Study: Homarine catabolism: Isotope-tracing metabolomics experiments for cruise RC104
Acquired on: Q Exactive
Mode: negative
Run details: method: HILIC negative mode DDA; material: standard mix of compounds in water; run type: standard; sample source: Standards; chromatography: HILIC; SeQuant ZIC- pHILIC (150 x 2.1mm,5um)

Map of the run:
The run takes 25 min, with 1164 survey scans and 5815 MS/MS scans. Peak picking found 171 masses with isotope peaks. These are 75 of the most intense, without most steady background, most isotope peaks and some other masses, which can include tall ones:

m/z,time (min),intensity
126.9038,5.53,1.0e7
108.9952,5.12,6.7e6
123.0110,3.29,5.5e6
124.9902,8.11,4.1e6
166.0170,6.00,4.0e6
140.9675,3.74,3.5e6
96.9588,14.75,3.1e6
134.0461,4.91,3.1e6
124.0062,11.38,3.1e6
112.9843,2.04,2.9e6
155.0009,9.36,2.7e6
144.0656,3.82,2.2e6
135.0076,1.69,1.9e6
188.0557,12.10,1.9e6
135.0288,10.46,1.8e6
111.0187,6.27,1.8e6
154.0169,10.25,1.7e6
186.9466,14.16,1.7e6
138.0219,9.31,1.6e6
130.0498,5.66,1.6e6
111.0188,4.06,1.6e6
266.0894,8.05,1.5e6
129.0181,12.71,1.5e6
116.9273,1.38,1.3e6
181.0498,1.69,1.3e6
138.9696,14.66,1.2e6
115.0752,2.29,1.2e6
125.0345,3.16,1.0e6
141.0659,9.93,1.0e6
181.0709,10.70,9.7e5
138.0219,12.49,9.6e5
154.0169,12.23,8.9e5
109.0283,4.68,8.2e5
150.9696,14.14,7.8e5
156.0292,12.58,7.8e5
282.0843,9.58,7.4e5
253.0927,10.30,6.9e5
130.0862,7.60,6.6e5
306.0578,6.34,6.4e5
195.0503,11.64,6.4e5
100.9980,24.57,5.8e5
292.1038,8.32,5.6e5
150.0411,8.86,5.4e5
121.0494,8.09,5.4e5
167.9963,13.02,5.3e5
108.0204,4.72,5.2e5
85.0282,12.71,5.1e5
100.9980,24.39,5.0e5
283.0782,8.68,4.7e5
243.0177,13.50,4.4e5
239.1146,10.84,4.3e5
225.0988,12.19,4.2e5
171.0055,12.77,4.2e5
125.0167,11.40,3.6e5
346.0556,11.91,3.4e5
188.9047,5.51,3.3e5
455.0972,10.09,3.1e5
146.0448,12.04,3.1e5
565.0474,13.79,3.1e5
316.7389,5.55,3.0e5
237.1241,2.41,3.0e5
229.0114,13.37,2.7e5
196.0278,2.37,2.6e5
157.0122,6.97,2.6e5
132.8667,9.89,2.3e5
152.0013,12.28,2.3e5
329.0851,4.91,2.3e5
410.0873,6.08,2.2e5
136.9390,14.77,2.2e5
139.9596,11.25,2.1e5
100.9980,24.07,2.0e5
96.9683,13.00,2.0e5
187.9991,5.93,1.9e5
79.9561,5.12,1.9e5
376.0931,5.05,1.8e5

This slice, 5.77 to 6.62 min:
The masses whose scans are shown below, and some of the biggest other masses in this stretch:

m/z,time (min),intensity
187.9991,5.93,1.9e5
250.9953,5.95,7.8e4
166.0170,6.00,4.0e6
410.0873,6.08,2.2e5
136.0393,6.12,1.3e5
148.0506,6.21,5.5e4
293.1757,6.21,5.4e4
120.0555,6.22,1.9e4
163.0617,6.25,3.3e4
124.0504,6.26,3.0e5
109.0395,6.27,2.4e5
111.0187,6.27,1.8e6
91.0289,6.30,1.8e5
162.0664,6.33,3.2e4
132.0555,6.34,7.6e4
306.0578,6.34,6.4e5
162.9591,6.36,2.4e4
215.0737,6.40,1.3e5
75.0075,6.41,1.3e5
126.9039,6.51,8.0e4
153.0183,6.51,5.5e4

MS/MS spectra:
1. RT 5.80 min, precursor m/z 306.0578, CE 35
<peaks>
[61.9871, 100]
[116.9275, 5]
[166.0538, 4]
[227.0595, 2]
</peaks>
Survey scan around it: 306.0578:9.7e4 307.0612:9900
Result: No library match. Tentative formulas, best first: C9H12N3O9- 0.72.

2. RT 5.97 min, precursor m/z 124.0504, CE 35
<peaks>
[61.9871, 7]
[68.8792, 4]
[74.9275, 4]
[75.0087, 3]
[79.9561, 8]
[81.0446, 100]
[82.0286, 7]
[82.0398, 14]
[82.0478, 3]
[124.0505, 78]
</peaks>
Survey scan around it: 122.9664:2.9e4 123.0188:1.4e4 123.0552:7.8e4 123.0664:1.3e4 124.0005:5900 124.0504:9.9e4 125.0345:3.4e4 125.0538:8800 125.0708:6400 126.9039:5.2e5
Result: C5H6N3O-; most likely C5H7N3O as [M-H]-. No structure assigned.
Peak assignments: m/z 124.0505 C5H6N3O- precursor; m/z 82.0398 C3H4N3- (loss of C2H2O); m/z 82.0286 C4H4NO- (loss of CH2N2); m/z 81.0446 C4H5N2- (loss of HNCO)

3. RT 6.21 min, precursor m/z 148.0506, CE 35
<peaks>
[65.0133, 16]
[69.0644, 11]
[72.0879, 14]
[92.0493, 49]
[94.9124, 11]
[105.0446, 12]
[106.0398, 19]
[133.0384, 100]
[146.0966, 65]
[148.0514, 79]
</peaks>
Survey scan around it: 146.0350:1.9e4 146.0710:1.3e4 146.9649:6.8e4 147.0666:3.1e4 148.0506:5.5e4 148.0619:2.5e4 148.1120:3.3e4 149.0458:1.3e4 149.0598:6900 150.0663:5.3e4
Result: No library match. Formula: undetermined. Fragments with one fitting formula: 106.0398 C5H4N3-, 105.0446 C6H5N2-, 92.0493 C6H6N-. The spectrum may be mixed.

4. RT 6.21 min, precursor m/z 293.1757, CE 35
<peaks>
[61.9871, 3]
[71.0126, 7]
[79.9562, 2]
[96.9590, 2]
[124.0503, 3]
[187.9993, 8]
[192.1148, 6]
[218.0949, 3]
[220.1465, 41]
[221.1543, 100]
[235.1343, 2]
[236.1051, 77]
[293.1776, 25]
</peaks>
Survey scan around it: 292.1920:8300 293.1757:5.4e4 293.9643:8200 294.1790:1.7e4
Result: The ion is C17H25O4-. This scan alone may not settle the call.

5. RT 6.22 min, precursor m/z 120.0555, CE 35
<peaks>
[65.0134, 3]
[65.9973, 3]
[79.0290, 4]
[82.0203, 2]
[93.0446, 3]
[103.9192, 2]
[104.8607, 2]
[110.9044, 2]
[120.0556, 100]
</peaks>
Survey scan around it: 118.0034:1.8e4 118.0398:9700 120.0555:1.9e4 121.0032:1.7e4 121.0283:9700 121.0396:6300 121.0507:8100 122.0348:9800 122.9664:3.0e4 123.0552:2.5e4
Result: C6H6N3-; most likely C6H7N3 as [M-H]-. No structure assigned.
Peak assignments: m/z 120.0556 C6H6N3- precursor; m/z 93.0446 C5H5N2- (loss of HCN); m/z 79.0290 C4H3N2- (loss of C2H3N); m/z 65.0134 C3HN2- (loss of C3H5N)

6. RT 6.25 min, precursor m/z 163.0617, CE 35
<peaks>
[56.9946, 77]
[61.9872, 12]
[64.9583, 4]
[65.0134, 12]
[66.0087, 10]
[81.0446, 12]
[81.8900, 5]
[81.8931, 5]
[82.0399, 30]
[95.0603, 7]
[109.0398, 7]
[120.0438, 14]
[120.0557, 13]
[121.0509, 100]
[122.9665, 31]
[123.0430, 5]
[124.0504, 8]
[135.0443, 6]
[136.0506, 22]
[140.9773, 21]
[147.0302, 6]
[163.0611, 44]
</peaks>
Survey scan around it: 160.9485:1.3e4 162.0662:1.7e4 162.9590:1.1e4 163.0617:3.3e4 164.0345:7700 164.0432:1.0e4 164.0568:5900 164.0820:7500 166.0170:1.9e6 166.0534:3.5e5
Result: Best ion formula, uncertain: C7H7N4O-. This ion alone may not settle the call.
Peak assignments: m/z 163.0611 C7H7N4O- precursor; m/z 136.0506 C6H6N3O- (loss of HCN); m/z 124.0504 C5H6N3O- (loss of C2HN); m/z 121.0509 C5H5N4- (loss of C2H2O); m/z 120.0557 C6H6N3- (loss of HNCO); m/z 109.0398 C5H5N2O- (loss of C2H2N2); m/z 95.0603 C5H7N2- (loss of C2N2O); m/z 82.0399 C3H4N3- (loss of C4H3NO); m/z 81.0446 C4H5N2- (loss of C3H2N2O); m/z 65.0134 C3HN2- (loss of C4H6N2O)

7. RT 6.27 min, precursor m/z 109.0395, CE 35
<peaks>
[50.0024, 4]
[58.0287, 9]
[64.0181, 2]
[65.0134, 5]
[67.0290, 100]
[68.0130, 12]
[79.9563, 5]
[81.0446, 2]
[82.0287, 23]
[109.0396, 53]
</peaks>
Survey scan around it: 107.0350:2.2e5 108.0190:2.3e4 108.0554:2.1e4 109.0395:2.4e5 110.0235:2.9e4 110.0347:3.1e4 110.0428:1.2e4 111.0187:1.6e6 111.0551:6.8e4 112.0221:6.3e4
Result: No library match. Formula: undetermined. Precursor loses HCN to 82.0287, C2H2O to 67.0290. Fragments with one fitting formula: 82.0287 C4H4NO-, 68.0130 C3H2NO-, 67.0290 C3H3N2-.

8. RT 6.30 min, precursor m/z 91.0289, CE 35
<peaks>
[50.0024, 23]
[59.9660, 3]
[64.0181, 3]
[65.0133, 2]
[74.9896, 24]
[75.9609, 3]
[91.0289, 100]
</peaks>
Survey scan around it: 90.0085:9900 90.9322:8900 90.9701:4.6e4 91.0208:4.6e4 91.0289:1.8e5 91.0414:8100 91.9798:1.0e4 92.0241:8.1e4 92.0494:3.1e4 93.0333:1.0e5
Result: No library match. Formula: undetermined. Precursor loses HCN to 64.0181. Fragments with one fitting formula: 64.0181 C4H2N-.

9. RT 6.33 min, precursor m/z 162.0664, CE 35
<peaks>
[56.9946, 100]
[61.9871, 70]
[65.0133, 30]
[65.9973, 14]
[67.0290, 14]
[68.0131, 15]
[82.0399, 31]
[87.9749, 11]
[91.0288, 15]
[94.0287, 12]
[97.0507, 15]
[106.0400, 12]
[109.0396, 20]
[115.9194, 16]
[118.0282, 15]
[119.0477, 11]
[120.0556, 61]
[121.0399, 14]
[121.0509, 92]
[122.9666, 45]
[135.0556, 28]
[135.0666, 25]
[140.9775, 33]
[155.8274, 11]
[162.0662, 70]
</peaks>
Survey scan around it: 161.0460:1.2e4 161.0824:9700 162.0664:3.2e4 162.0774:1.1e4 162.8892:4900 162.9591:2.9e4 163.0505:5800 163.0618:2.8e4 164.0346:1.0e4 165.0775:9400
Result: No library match. Formula: undetermined. Precursor loses C2H2O to 120.0556. Fragments with one fitting formula: 121.0509 C5H5N4-, 120.0556 C6H6N3-, 109.0396 C5H5N2O-, 106.0400 C5H4N3-, 94.0287 C5H4NO-, 91.0288 C5H3N2-, 82.0399 C3H4N3-, 68.0131 C3H2NO-, 67.0290 C3H3N2-.

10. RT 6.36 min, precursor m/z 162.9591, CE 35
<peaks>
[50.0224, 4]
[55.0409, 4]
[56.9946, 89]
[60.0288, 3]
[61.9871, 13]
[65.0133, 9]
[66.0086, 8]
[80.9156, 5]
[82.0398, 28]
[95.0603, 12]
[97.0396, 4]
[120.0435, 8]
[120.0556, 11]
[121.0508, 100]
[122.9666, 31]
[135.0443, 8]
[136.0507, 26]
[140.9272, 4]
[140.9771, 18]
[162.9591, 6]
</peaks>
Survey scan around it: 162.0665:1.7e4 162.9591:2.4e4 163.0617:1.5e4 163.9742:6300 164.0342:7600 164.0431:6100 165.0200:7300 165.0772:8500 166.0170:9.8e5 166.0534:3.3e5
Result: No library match. Formula: undetermined.

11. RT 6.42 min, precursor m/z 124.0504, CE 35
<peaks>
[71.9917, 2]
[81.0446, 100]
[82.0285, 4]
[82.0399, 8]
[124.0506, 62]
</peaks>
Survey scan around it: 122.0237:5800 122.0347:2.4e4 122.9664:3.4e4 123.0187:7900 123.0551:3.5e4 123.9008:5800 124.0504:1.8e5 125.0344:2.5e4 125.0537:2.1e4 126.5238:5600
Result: C5H6N3O-; most likely C5H7N3O as [M-H]-. No structure assigned.
Peak assignments: m/z 124.0506 C5H6N3O- precursor; m/z 82.0399 C3H4N3- (loss of C2H2O); m/z 81.0446 C4H5N2- (loss of HNCO)

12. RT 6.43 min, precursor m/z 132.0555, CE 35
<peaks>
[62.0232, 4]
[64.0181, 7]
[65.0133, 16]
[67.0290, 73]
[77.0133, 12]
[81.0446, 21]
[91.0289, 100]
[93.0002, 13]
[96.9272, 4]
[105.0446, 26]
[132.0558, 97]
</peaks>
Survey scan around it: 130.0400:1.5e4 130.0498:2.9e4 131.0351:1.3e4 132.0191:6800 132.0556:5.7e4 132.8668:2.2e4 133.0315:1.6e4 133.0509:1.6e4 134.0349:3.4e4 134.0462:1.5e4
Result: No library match. Formula: undetermined. Precursor loses HCN to 105.0446. Fragments with one fitting formula: 105.0446 C6H5N2-, 91.0289 C5H3N2-, 64.0181 C4H2N-.

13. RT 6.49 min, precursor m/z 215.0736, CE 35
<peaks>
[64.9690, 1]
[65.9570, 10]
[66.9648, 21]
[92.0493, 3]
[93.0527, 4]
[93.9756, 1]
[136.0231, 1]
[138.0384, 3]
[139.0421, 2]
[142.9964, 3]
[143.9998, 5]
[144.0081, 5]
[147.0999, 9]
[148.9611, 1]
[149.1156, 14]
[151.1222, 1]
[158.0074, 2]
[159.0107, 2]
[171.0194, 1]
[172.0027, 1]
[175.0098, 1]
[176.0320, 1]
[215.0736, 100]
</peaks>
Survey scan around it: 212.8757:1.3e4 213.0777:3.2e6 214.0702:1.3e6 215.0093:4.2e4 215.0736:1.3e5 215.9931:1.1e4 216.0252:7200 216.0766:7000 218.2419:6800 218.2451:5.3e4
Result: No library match. Formula: undetermined.

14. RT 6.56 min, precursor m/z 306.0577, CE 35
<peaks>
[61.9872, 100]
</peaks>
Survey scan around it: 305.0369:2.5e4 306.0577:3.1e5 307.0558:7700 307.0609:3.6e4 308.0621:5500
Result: Likely inorganic or metal-containing ion.

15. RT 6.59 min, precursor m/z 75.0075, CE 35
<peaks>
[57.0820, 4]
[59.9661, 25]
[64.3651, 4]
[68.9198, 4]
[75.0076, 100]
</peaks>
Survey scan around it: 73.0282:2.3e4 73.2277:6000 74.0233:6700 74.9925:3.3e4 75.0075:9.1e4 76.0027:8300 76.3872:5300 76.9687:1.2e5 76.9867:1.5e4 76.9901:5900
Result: Likely inorganic or metal-containing ion.

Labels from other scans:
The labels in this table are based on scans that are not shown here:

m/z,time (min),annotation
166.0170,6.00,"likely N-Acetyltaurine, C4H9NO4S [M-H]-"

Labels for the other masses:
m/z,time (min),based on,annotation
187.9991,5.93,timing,probably [M+Na-2H]- of the molecule that gives 166.0170 (likely N-Acetyltaurine)
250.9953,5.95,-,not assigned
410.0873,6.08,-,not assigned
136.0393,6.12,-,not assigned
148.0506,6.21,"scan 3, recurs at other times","not assigned (perhaps background, or a peak's tail)"
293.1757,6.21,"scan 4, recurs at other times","probably C17H25O4- (perhaps background, or a peak's tail)"
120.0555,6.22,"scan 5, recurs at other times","probably C6H7N3 [M-H]- (perhaps background, or a peak's tail)"
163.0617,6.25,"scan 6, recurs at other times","tentatively C7H7N4O- (perhaps background, or a peak's tail)"
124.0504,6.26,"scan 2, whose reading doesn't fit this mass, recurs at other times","not assigned (perhaps background, or a peak's tail)"
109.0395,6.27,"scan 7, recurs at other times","not assigned (perhaps background, or a peak's tail)"
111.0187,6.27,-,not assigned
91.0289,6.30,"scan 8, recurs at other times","not assigned (perhaps background, or a peak's tail)"
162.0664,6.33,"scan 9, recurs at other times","not assigned (perhaps background, or a peak's tail)"
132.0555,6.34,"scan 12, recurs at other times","not assigned (perhaps background, or a peak's tail)"
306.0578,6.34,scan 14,probably an inorganic or metal-containing ion
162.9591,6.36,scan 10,not assigned
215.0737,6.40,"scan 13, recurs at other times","not assigned (perhaps background, or a peak's tail)"
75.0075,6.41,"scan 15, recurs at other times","probably an inorganic or metal-containing ion (perhaps background, or a peak's tail)"
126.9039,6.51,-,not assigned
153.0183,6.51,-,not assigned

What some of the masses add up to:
- At 6.00 min, 2 masses probably come from one molecule, likely N-Acetyltaurine (C4H9NO4S): 166.0170 [M-H]- and 187.9991 [M+Na-2H]-.